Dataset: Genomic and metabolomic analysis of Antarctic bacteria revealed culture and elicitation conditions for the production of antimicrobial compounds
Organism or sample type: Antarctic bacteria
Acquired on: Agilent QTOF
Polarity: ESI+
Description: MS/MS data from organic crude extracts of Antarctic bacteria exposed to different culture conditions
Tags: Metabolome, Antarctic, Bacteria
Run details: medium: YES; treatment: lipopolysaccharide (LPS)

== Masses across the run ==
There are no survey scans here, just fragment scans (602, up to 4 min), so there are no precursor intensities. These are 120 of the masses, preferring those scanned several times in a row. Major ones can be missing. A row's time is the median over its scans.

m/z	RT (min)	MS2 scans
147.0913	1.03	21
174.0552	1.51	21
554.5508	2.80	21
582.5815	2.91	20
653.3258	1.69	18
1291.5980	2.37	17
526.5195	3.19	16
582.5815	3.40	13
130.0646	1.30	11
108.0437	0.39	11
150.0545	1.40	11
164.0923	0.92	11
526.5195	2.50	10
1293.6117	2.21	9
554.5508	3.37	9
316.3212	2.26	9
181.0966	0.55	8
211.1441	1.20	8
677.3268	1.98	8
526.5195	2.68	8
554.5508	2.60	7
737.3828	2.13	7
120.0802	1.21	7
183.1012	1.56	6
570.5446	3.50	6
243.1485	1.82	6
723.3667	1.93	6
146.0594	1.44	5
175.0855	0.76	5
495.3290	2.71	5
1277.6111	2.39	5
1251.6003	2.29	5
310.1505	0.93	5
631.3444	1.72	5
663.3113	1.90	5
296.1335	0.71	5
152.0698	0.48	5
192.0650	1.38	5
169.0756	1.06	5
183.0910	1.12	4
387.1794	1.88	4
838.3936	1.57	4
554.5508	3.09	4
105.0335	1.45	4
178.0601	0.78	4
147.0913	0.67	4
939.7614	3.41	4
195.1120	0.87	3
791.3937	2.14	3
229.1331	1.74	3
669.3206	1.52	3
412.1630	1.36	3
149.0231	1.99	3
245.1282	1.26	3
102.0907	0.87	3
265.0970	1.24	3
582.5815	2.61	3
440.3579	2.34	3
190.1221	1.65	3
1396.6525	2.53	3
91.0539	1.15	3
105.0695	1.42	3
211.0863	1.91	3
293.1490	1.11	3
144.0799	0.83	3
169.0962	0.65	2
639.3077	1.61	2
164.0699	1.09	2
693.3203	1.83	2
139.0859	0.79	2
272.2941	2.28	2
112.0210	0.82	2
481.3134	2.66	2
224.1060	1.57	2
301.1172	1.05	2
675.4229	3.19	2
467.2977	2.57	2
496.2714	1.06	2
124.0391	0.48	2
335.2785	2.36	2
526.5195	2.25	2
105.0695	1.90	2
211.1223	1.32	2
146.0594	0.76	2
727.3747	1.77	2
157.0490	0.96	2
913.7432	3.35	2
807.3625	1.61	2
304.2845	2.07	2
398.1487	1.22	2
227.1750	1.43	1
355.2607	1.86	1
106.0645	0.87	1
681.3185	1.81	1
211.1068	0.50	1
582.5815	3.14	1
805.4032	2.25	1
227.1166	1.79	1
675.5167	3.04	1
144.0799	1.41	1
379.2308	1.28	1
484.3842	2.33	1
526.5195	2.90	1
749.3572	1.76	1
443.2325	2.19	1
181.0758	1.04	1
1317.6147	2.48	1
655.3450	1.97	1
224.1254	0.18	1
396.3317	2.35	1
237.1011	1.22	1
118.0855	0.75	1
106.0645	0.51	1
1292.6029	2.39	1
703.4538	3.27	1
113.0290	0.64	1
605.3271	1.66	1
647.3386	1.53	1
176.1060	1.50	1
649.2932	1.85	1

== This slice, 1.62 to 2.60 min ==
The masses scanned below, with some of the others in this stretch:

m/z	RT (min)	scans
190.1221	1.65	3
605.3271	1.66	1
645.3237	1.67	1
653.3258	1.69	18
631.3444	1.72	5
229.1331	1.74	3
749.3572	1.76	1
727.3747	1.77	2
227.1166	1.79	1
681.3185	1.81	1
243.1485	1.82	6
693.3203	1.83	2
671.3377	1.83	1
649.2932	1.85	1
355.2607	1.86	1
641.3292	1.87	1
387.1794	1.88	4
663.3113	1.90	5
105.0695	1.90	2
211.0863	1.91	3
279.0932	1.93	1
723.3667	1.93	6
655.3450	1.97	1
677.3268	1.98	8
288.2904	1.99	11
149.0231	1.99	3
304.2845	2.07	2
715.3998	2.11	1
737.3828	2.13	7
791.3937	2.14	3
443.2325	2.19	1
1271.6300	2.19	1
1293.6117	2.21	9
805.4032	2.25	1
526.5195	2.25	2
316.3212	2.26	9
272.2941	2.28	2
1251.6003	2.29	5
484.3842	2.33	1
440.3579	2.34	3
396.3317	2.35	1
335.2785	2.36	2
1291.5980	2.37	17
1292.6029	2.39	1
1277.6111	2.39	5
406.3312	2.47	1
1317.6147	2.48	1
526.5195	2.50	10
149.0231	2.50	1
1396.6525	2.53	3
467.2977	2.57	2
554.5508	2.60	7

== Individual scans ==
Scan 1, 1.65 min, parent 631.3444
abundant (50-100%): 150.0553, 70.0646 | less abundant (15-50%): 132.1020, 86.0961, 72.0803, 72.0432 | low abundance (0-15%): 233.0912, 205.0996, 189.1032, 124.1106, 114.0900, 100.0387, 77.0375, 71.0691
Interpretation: Tentatively Cc1ccc(C(=O)NC2C(=O)NC(C(C)C)C(=O)N3CCCC3C(=O)N(C)CC(=O)N(C)C(C(C)C)C(=O)OC2C)c(N)c1O or a related isomer (C31H46N6O8, [M+H]+). Another ion of the same compound would help confirm this.
Annotated peaks: 70.0646 = C4H8N+; 72.0432 = C3H6NO+; 72.0803 = C4H10N+; 77.0375 = C6H5+; 86.0961 = C5H12N+; 100.0387 = C4H6NO2+; 114.0900 = C6H12NO+; 124.1106 = C8H14N+; 132.1020 = C6H14NO2+; 150.0553 = C8H8NO2+; 189.1032 = C11H13N2O+; 205.0996 = C16H13+; 233.0912 = C12H13N2O3+

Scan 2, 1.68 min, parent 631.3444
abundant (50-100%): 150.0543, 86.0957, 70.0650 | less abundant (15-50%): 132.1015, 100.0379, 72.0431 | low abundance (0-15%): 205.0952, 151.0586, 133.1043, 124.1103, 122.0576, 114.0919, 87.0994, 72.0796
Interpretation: Tentatively Cc1ccc(C(=O)NC2C(=O)NC(C(C)C)C(=O)N3CCCC3C(=O)N(C)CC(=O)N(C)C(C(C)C)C(=O)OC2C)c(N)c1O or a related isomer (C31H46N6O8, [M+H]+). Another ion of the same compound would help confirm this.
Annotated peaks: 70.0650 = C4H8N+; 72.0431 = C3H6NO+; 72.0796 = C4H10N+; 86.0957 = C5H12N+; 114.0919 = C6H12NO+; 124.1103 = C8H14N+; 132.1015 = C6H14NO2+; 150.0543 = C8H8NO2+

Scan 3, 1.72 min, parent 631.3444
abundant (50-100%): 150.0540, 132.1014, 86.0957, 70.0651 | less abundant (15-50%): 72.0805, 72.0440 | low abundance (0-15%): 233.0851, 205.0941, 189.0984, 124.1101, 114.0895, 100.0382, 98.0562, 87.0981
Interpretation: Tentatively Cc1ccc(C(=O)NC2C(=O)NC(C(C)C)C(=O)N3CCCC3C(=O)N(C)CC(=O)N(C)C(C(C)C)C(=O)OC2C)c(N)c1O or a related isomer (C31H46N6O8, [M+H]+). Another ion of the same compound would help confirm this.
Annotated peaks: 70.0651 = C4H8N+; 72.0440 = C3H6NO+; 72.0805 = C4H10N+; 86.0957 = C5H12N+; 100.0382 = C4H6NO2+; 124.1101 = C8H14N+; 132.1014 = C6H14NO2+; 150.0540 = C8H8NO2+; 189.0984 = C6H13N4O3+

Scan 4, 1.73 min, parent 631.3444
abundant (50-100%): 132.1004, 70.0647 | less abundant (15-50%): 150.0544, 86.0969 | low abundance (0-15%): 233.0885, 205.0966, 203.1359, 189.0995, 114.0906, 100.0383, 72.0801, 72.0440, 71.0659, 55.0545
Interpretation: Tentatively Cc1ccc(C(=O)NC2C(=O)NC(C(C)C)C(=O)N3CCCC3C(=O)N(C)CC(=O)N(C)C(C(C)C)C(=O)OC2C)c(N)c1O or a related isomer (C31H46N6O8, [M+H]+). Another ion of the same compound would help confirm this.
Annotated peaks: 55.0545 = C4H7+; 70.0647 = C4H8N+; 72.0440 = C3H6NO+; 72.0801 = C4H10N+; 86.0969 = C5H12N+; 100.0383 = C4H6NO2+; 114.0906 = C6H12NO+; 132.1004 = C6H14NO2+; 150.0544 = C8H8NO2+; 205.0966 = C11H13N2O2+; 233.0885 = C7H13N4O5+

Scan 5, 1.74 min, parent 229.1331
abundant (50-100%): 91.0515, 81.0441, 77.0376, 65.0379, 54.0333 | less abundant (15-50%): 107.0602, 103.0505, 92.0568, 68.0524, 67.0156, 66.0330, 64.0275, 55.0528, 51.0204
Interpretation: Ion C14H17N2O+, likely [M+H]+ of C14H16N2O; structure open.
Annotated peaks: 54.0333 = C3H4N+; 55.0528 = C4H7+; 65.0379 = C5H5+; 66.0330 = C4H4N+; 77.0376 = C6H5+; 81.0441 = C4H5N2+; 107.0602 = C6H7N2+
Ranked candidates for C14H16N2O [M+H]+: 1-(3-cyclopropylimidazol-4-yl)-2-phenylethanol, OC(Cc1ccccc1)c1cncn1C1CC1: 0.13; other: 0.87

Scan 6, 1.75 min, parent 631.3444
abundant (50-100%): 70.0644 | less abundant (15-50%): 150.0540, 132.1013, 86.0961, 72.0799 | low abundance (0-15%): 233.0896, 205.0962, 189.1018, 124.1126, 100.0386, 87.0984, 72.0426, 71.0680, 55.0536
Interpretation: Tentatively Cc1ccc(C(=O)NC2C(=O)NC(C(C)C)C(=O)N3CCCC3C(=O)N(C)CC(=O)N(C)C(C(C)C)C(=O)OC2C)c(N)c1O or a related isomer (C31H46N6O8, [M+H]+). Another ion of the same compound would help confirm this.
Annotated peaks: 55.0536 = C4H7+; 70.0644 = C4H8N+; 72.0799 = C4H10N+; 86.0961 = C5H12N+; 100.0386 = C4H6NO2+; 124.1126 = C8H14N+; 132.1013 = C6H14NO2+; 150.0540 = C8H8NO2+; 189.1018 = C11H13N2O+; 205.0962 = C11H13N2O2+

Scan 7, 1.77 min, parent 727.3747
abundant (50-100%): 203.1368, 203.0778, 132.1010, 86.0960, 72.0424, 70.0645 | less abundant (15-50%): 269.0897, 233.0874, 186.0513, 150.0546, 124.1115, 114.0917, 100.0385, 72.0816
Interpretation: Low-mass fragments fit 86.0960 C5H12N+, 72.0816 C4H10N+, 70.0645 C4H8N+.

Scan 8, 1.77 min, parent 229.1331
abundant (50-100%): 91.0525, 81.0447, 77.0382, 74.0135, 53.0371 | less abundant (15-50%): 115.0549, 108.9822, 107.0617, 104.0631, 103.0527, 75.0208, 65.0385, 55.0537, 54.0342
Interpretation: Ion C14H17N2O+, likely [M+H]+ of C14H16N2O; structure open.
Annotated peaks: 53.0371 = C4H5+; 54.0342 = C3H4N+; 55.0537 = C4H7+; 65.0385 = C5H5+; 77.0382 = C6H5+; 81.0447 = C4H5N2+; 91.0525 = C7H7+; 103.0527 = C8H7+; 115.0549 = C9H7+
Ranked candidates for C14H16N2O [M+H]+: COc1ccc(C2NCCn3cccc32)cc1: 0.13; other: 0.87

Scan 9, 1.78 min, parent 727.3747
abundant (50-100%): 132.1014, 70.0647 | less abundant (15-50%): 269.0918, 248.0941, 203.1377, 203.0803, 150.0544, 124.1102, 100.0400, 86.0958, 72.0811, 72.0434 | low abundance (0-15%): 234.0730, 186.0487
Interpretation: Low-mass fragments fit 100.0400 C4H6NO2+, 86.0958 C5H12N+, 72.0811 C4H10N+, 72.0434 C3H6NO+, 70.0647 C4H8N+.

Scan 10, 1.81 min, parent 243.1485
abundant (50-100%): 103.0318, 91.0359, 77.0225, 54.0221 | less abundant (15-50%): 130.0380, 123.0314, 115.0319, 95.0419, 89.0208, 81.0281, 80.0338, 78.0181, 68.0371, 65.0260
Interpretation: Ion formula probably C15H19N2O+. This scan alone may not settle the call. Much of the strong signal is not assigned to this ion.

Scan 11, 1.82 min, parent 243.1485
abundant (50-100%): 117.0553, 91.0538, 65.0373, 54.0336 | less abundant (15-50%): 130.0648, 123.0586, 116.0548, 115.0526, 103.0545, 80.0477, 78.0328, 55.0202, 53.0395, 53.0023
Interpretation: Ion formula probably C15H19N2O+.
Annotated peaks: 53.0023 = C3HO+; 53.0395 = C4H5+; 54.0336 = C3H4N+; 65.0373 = C5H5+; 78.0328 = C5H4N+; 80.0477 = C5H6N+; 91.0538 = C7H7+; 103.0545 = C8H7+; 115.0526 = C9H7+; 130.0648 = C9H8N+

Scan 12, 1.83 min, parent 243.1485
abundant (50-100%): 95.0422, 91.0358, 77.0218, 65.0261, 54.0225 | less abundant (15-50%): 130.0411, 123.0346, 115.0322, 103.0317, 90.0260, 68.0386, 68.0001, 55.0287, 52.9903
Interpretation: Ion formula probably C15H19N2O+. This scan alone may not settle the call. Much of the strong signal is not assigned to this ion.

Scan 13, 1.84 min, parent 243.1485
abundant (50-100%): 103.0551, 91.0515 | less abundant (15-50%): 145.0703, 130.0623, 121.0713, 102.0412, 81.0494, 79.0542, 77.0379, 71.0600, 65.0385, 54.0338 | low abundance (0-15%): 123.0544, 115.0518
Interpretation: Ion formula probably C15H19N2O+.
Annotated peaks: 54.0338 = C3H4N+; 65.0385 = C5H5+; 71.0600 = C3H7N2+; 77.0379 = C6H5+; 79.0542 = C6H7+; 103.0551 = C8H7+; 123.0544 = C6H7N2O+

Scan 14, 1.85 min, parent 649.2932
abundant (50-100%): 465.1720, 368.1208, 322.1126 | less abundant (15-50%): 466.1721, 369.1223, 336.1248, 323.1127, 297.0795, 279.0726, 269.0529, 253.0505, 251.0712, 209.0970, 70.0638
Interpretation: Low-mass fragments fit 70.0638 C4H8N+.

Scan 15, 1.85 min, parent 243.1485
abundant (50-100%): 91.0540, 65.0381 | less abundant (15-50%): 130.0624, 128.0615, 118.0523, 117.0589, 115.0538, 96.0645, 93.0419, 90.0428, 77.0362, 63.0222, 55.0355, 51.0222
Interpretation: Ion formula probably C15H19N2O+.
Annotated peaks: 51.0222 = C4H3+; 63.0222 = C5H3+; 65.0381 = C5H5+; 91.0540 = C7H7+; 115.0538 = C9H7+

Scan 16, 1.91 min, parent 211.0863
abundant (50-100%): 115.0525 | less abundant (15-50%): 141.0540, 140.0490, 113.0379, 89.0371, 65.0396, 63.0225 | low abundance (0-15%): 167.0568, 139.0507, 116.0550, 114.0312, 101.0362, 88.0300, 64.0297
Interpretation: Ion C13H11N2O+, likely [M+H]+ of C13H10N2O; structure open.
Annotated peaks: 63.0225 = C5H3+; 65.0396 = C5H5+; 89.0371 = C7H5+; 113.0379 = C9H5+ (loss of C4H6N2O); 115.0525 = C9H7+ (loss of C4H4N2O); 140.0490 = C10H6N+ (loss of C3H5NO)

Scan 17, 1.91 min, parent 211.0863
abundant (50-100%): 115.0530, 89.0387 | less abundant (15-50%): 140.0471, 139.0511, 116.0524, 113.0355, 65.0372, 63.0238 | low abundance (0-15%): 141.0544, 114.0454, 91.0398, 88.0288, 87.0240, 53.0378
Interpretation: Ion C13H11N2O+, likely [M+H]+ of C13H10N2O; structure open.
Annotated peaks: 53.0378 = C4H5+; 63.0238 = C5H3+; 65.0372 = C5H5+; 89.0387 = C7H5+; 115.0530 = C9H7+ (loss of C4H4N2O)

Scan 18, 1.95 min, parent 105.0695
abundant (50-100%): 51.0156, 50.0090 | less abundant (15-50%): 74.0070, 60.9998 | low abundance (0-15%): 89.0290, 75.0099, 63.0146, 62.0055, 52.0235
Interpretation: The ion is C8H9+. Much of the strong signal is not assigned to this ion.

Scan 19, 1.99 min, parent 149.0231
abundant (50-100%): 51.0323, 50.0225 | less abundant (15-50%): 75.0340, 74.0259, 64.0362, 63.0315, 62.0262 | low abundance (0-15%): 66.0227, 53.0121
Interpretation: Ion formula probably C8H5O3+. Much of the strong signal is not assigned to this ion.

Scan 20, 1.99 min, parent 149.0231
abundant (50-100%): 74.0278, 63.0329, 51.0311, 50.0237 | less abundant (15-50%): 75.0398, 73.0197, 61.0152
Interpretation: Ion formula probably C8H5O3+. This scan alone may not settle the call. Much of the strong signal is not assigned to this ion.

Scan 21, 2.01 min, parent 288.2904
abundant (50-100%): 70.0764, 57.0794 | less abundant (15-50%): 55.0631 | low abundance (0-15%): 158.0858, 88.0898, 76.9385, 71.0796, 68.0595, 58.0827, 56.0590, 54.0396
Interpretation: Ion formula probably C17H38NO2+. This scan alone may not settle the call. Much of the strong signal is not assigned to this ion.

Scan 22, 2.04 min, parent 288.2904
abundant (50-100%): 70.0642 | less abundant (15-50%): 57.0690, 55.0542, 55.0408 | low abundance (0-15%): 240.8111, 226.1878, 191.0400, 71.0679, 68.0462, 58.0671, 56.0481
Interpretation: Ion formula probably C17H38NO2+.
Annotated peaks: 55.0542 = C4H7+; 56.0481 = C3H6N+; 57.0690 = C4H9+; 70.0642 = C4H8N+
Ranked candidates for C17H34O2 [M+NH4]+: Isopropyl myristate, CCCCCCCCCCCCCC(=O)OC(C)C: 0.14; Ethyl pentadecanoate, CCCCCCCCCCCCCCC(=O)OCC: 0.05; Nonyl octanoate, CCCCCCCCCOC(=O)CCCCCCC: 0.05; 6-methylheptyl nonanoate, CCCCCCCCC(=O)OCCCCCC(C)C: 0.04; octyl 7-methyloctanoate, CCCCCCCCOC(=O)CCCCCC(C)C: 0.03; other: 0.69

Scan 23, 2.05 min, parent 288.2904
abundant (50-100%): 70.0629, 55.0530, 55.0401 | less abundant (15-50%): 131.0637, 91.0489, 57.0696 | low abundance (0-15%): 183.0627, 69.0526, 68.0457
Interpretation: The ion is C17H38NO2+. This scan alone may not settle the call. Much of the strong signal is not assigned to this ion.

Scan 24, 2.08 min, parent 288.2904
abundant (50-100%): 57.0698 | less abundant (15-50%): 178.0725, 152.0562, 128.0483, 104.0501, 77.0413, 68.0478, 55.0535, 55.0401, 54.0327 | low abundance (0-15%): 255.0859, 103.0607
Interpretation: Ion formula probably C17H38NO2+. This scan alone may not settle the call.
Annotated peaks: 54.0327 = C3H4N+; 55.0535 = C4H7+; 57.0698 = C4H9+; 68.0478 = C4H6N+

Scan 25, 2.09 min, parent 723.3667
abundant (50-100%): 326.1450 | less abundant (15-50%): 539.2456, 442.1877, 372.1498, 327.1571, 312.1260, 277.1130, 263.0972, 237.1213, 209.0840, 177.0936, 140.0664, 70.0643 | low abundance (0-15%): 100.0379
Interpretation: Low-mass fragments fit 70.0643 C4H8N+.

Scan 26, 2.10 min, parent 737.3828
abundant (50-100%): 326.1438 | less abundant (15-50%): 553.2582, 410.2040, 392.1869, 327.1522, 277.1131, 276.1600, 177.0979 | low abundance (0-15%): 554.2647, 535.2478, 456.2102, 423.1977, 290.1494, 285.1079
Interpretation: Unassigned.

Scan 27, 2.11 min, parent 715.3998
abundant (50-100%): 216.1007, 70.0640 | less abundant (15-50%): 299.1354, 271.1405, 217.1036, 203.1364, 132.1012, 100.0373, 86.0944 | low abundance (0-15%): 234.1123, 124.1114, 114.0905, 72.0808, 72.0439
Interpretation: Low-mass fragments fit 72.0808 C4H10N+, 72.0439 C3H6NO+, 70.0640 C4H8N+.

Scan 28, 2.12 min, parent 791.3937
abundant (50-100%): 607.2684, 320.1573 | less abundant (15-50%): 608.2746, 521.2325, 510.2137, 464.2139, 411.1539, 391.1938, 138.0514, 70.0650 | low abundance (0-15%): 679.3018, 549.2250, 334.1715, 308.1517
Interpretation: Low-mass fragments fit 70.0650 C4H8N+.

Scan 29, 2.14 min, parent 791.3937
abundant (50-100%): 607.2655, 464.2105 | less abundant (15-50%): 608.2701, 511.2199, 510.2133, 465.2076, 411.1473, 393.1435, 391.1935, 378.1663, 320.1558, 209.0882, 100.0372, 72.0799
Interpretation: Low-mass fragments fit 72.0799 C4H10N+.

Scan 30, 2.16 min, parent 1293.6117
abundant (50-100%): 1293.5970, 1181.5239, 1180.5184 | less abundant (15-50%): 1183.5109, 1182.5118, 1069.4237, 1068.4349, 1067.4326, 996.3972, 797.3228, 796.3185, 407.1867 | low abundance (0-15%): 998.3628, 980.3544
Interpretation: Tentatively Actinomycin X0(beta), Cc1c2oc3c(C)ccc(C(=O)NC4C(=O)NC(C(C)C)C(=O)N5CCCC5C(=O)N(C)CC(=O)N(C)C(C(C)C)C(=O)OC4C)c3nc-2c(C(=O)NC2C(=O)NC(C(C)C)C(=O)N3CC(O)CC3C(=O)N(C)CC(=O)N(C)C(C(C)C)C(=O)OC2C)c(N)c1=O or a related isomer (C62H86N12O17, [M+Na]+).
Ranked candidates for C62H86N12O17 [M+Na]+: Actinomycin X0(beta), Cc1c2oc3c(C)ccc(C(=O)NC4C(=O)NC(C(C)C)C(=O)N5CCCC5C(=O)N(C)CC(=O)N(C)C(C(C)C)C(=O)OC4C)c3nc-2c(C(=O)NC2C(=O)NC(C(C)C)C(=O)N3CC(O)CC3C(=O)N(C)CC(=O)N(C)C(C(C)C)C(=O)OC2C)c(N)c1=O: 0.21; Cc1c2oc3c(C)ccc(C(=O)NC4C(=O)NC(C(C)C)C(=O)N5CC(O)CC5C(=O)N(C)CC(=O)N(C)C(C(C)C)C(=O)OC4C)c3nc-2c(C(=O)NC2C(=O)NC(C(C)C)C(=O)N3CCCC3C(=O)N(C)CC(=O)N(C)C(C(C)C)C(=O)OC2C)c(N)c1=O: 0.07; other: 0.72

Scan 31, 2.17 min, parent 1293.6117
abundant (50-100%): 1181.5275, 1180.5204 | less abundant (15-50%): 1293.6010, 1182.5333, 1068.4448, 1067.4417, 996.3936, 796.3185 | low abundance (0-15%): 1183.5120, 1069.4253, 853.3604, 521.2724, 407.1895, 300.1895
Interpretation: Tentatively Actinomycin X0(beta), Cc1c2oc3c(C)ccc(C(=O)NC4C(=O)NC(C(C)C)C(=O)N5CCCC5C(=O)N(C)CC(=O)N(C)C(C(C)C)C(=O)OC4C)c3nc-2c(C(=O)NC2C(=O)NC(C(C)C)C(=O)N3CC(O)CC3C(=O)N(C)CC(=O)N(C)C(C(C)C)C(=O)OC2C)c(N)c1=O or a related isomer (C62H86N12O17, [M+Na]+).
Ranked candidates for C62H86N12O17 [M+Na]+: Actinomycin X0(beta), Cc1c2oc3c(C)ccc(C(=O)NC4C(=O)NC(C(C)C)C(=O)N5CCCC5C(=O)N(C)CC(=O)N(C)C(C(C)C)C(=O)OC4C)c3nc-2c(C(=O)NC2C(=O)NC(C(C)C)C(=O)N3CC(O)CC3C(=O)N(C)CC(=O)N(C)C(C(C)C)C(=O)OC2C)c(N)c1=O: 0.21; Cc1c2oc3c(C)ccc(C(=O)NC4C(=O)NC(C(C)C)C(=O)N5CC(O)CC5C(=O)N(C)CC(=O)N(C)C(C(C)C)C(=O)OC4C)c3nc-2c(C(=O)NC2C(=O)NC(C(C)C)C(=O)N3CCCC3C(=O)N(C)CC(=O)N(C)C(C(C)C)C(=O)OC2C)c(N)c1=O: 0.07; other: 0.72

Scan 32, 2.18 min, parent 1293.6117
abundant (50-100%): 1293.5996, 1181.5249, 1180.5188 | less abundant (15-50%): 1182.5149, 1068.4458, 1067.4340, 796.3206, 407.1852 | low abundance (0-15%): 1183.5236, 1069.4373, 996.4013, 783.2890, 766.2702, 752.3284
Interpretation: Tentatively Actinomycin X0(beta), Cc1c2oc3c(C)ccc(C(=O)NC4C(=O)NC(C(C)C)C(=O)N5CCCC5C(=O)N(C)CC(=O)N(C)C(C(C)C)C(=O)OC4C)c3nc-2c(C(=O)NC2C(=O)NC(C(C)C)C(=O)N3CC(O)CC3C(=O)N(C)CC(=O)N(C)C(C(C)C)C(=O)OC2C)c(N)c1=O or a related isomer (C62H86N12O17, [M+Na]+).
Ranked candidates for C62H86N12O17 [M+Na]+: Actinomycin X0(beta), Cc1c2oc3c(C)ccc(C(=O)NC4C(=O)NC(C(C)C)C(=O)N5CCCC5C(=O)N(C)CC(=O)N(C)C(C(C)C)C(=O)OC4C)c3nc-2c(C(=O)NC2C(=O)NC(C(C)C)C(=O)N3CC(O)CC3C(=O)N(C)CC(=O)N(C)C(C(C)C)C(=O)OC2C)c(N)c1=O: 0.21; Cc1c2oc3c(C)ccc(C(=O)NC4C(=O)NC(C(C)C)C(=O)N5CC(O)CC5C(=O)N(C)CC(=O)N(C)C(C(C)C)C(=O)OC4C)c3nc-2c(C(=O)NC2C(=O)NC(C(C)C)C(=O)N3CCCC3C(=O)N(C)CC(=O)N(C)C(C(C)C)C(=O)OC2C)c(N)c1=O: 0.07; other: 0.72

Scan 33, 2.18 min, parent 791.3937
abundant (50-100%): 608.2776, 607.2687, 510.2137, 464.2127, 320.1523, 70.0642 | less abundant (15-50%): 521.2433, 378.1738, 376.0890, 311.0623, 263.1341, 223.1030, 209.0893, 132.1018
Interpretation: Low-mass fragments fit 70.0642 C4H8N+.

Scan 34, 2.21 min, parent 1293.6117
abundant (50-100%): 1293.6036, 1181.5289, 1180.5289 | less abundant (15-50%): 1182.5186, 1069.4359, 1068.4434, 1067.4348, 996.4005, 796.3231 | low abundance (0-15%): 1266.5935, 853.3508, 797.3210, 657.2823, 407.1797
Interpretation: Tentatively Actinomycin X0(beta), Cc1c2oc3c(C)ccc(C(=O)NC4C(=O)NC(C(C)C)C(=O)N5CCCC5C(=O)N(C)CC(=O)N(C)C(C(C)C)C(=O)OC4C)c3nc-2c(C(=O)NC2C(=O)NC(C(C)C)C(=O)N3CC(O)CC3C(=O)N(C)CC(=O)N(C)C(C(C)C)C(=O)OC2C)c(N)c1=O or a related isomer (C62H86N12O17, [M+Na]+).
Annotated peaks: 1266.5935 = C61H85N11NaO17+ (loss of HCN); 1293.6036 = C62H86N12NaO17+ (precursor)
Ranked candidates for C62H86N12O17 [M+Na]+: Actinomycin X0(beta), Cc1c2oc3c(C)ccc(C(=O)NC4C(=O)NC(C(C)C)C(=O)N5CCCC5C(=O)N(C)CC(=O)N(C)C(C(C)C)C(=O)OC4C)c3nc-2c(C(=O)NC2C(=O)NC(C(C)C)C(=O)N3CC(O)CC3C(=O)N(C)CC(=O)N(C)C(C(C)C)C(=O)OC2C)c(N)c1=O: 0.21; Cc1c2oc3c(C)ccc(C(=O)NC4C(=O)NC(C(C)C)C(=O)N5CC(O)CC5C(=O)N(C)CC(=O)N(C)C(C(C)C)C(=O)OC4C)c3nc-2c(C(=O)NC2C(=O)NC(C(C)C)C(=O)N3CCCC3C(=O)N(C)CC(=O)N(C)C(C(C)C)C(=O)OC2C)c(N)c1=O: 0.07; other: 0.72

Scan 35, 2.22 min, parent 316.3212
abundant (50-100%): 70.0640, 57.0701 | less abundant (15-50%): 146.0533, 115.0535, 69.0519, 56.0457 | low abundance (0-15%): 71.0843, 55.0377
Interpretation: The ion is C19H42NO2+.
Annotated peaks: 57.0701 = C4H9+; 70.0640 = C4H8N+; 71.0843 = C5H11+

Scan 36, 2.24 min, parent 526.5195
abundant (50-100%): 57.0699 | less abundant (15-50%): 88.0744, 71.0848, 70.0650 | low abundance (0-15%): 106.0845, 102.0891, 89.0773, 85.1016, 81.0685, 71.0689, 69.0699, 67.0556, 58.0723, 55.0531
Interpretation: The ion is C33H68NO3+.
Annotated peaks: 55.0531 = C4H7+; 57.0699 = C4H9+; 67.0556 = C5H7+; 69.0699 = C5H9+; 71.0848 = C5H11+; 81.0685 = C6H9+; 85.1016 = C6H13+

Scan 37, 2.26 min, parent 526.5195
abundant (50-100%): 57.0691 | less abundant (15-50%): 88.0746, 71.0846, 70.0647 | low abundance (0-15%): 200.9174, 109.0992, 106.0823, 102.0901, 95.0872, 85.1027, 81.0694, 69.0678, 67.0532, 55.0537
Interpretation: The ion is C33H68NO3+.
Annotated peaks: 55.0537 = C4H7+; 57.0691 = C4H9+; 67.0532 = C5H7+; 71.0846 = C5H11+; 81.0694 = C6H9+

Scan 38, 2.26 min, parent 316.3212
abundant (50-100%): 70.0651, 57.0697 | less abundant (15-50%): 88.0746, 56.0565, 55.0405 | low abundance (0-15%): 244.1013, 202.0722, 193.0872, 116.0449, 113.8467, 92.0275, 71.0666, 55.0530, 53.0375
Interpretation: The ion is C19H42NO2+. Class: Fatty Acyls.
Annotated peaks: 53.0375 = C4H5+; 55.0530 = C4H7+; 57.0697 = C4H9+

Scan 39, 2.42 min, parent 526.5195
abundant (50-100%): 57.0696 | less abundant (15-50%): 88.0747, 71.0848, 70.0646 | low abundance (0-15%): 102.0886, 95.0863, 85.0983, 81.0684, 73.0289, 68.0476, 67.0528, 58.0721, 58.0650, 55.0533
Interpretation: The ion is C33H68NO3+.
Annotated peaks: 55.0533 = C4H7+; 57.0696 = C4H9+; 67.0528 = C5H7+; 71.0848 = C5H11+; 81.0684 = C6H9+; 95.0863 = C7H11+

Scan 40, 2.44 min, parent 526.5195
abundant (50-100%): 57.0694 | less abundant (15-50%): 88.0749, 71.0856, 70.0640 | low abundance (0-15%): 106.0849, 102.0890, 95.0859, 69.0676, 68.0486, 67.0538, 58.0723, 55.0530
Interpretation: The ion is C33H68NO3+.
Annotated peaks: 55.0530 = C4H7+; 57.0694 = C4H9+; 67.0538 = C5H7+; 71.0856 = C5H11+; 95.0859 = C7H11+

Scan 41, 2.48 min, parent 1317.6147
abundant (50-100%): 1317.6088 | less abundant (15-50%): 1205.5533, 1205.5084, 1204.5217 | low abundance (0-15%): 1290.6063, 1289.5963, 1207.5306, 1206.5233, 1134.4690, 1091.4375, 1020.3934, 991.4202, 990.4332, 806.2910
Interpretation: Ion formula probably C64H86N12NaO17+.
Annotated peaks: 1290.6063 = C63H85N11NaO17+ (loss of HCN); 1317.6088 = C64H86N12NaO17+ (precursor)

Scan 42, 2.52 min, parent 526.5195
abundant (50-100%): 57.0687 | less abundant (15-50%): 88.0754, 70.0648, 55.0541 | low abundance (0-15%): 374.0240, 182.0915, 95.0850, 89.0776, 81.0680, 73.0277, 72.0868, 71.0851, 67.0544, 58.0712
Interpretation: The ion is C33H68NO3+.
Annotated peaks: 55.0541 = C4H7+; 57.0687 = C4H9+; 67.0544 = C5H7+; 71.0851 = C5H11+; 73.0277 = C3H5O2+; 81.0680 = C6H9+; 95.0850 = C7H11+

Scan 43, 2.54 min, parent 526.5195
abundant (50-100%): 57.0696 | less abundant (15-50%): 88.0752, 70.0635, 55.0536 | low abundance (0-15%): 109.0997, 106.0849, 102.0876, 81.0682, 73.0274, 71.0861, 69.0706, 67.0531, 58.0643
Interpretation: The ion is C33H68NO3+.
Annotated peaks: 55.0536 = C4H7+; 57.0696 = C4H9+; 67.0531 = C5H7+; 69.0706 = C5H9+; 71.0861 = C5H11+; 73.0274 = C3H5O2+; 81.0682 = C6H9+; 109.0997 = C8H13+

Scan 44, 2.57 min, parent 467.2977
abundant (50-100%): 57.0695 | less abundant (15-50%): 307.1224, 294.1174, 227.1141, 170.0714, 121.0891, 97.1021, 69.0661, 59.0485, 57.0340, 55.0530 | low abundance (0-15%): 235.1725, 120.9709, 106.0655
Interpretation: Low-mass fragments fit 106.0655 C7H8N+, 97.1021 C7H13+, 59.0485 C3H7O+, 57.0695 C4H9+, 57.0340 C3H5O+, 55.0530 C4H7+.

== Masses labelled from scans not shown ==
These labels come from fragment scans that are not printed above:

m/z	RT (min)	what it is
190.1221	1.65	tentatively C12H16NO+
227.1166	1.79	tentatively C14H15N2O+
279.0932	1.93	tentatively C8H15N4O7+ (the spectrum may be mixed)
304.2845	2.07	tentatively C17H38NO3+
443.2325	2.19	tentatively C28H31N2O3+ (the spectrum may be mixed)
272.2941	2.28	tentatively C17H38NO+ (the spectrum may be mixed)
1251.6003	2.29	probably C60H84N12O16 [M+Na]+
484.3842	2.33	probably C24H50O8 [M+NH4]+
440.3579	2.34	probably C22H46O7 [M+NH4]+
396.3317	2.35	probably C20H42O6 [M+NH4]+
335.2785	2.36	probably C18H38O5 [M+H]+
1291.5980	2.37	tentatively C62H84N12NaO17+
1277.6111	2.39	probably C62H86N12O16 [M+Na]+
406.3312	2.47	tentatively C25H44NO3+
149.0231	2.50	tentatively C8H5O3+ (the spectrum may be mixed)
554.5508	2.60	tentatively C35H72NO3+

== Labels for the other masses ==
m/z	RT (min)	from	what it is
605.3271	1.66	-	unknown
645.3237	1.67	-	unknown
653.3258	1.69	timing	probably [M+Na]+ of the molecule that gives 631.3444 (C31H46N6O8)
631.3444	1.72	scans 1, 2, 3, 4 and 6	tentatively Cc1ccc(C(=O)NC2C(=O)NC(C(C)C)C(=O)N3CCCC3C(=O)N(C)CC(=O)N(C)C(C(C)C)C(=O)OC2C)c(N)c1O or an isomer, C31H46N6O8 [M+H]+
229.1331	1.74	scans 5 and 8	probably C14H16N2O [M+H]+
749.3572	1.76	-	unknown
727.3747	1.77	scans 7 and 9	unknown
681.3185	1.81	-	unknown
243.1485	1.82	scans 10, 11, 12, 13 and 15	tentatively C15H19N2O+ (the spectrum may be mixed)
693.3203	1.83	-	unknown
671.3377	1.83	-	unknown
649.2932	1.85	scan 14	unknown
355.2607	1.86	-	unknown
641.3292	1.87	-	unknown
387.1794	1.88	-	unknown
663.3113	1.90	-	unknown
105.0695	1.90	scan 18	probably C8H9+ (the spectrum may be mixed)
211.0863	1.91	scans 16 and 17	probably C13H10N2O [M+H]+
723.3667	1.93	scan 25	unknown
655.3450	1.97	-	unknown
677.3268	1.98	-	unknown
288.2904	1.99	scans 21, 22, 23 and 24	tentatively C17H38NO2+ (the spectrum may be mixed)
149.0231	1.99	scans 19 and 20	tentatively C8H5O3+ (the spectrum may be mixed)
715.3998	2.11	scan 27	unknown
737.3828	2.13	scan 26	unknown
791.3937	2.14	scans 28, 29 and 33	unknown
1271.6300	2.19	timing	probably [M+H]+ of the molecule that gives 1293.6117 (tentatively Actinomycin X0(beta) or an isomer)
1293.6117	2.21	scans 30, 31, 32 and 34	tentatively Actinomycin X0(beta) or an isomer, C62H86N12O17 [M+Na]+
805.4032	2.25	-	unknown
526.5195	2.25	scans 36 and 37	C33H68NO3+
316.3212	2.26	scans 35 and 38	C19H42NO2+
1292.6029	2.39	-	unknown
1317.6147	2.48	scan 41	tentatively C64H86N12NaO17+
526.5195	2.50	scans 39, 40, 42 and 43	C33H68NO3+
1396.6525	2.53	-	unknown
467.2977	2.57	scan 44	unknown

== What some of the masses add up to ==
- At 1.72 min, 2 masses probably come from one molecule, tentatively Cc1ccc(C(=O)NC2C(=O)NC(C(C)C)C(=O)N3CCCC3C(=O)N(C)CC(=O)N(C)C(C(C)C)C(=O)OC2C)c(N)c1O or an isomer (C31H46N6O8): 631.3444 [M+H]+ and 653.3258 [M+Na]+.
- At 2.21 min, 2 masses probably come from one molecule, tentatively Actinomycin X0(beta) or an isomer (C62H86N12O17): 1293.6117 [M+Na]+ and 1271.6300 [M+H]+.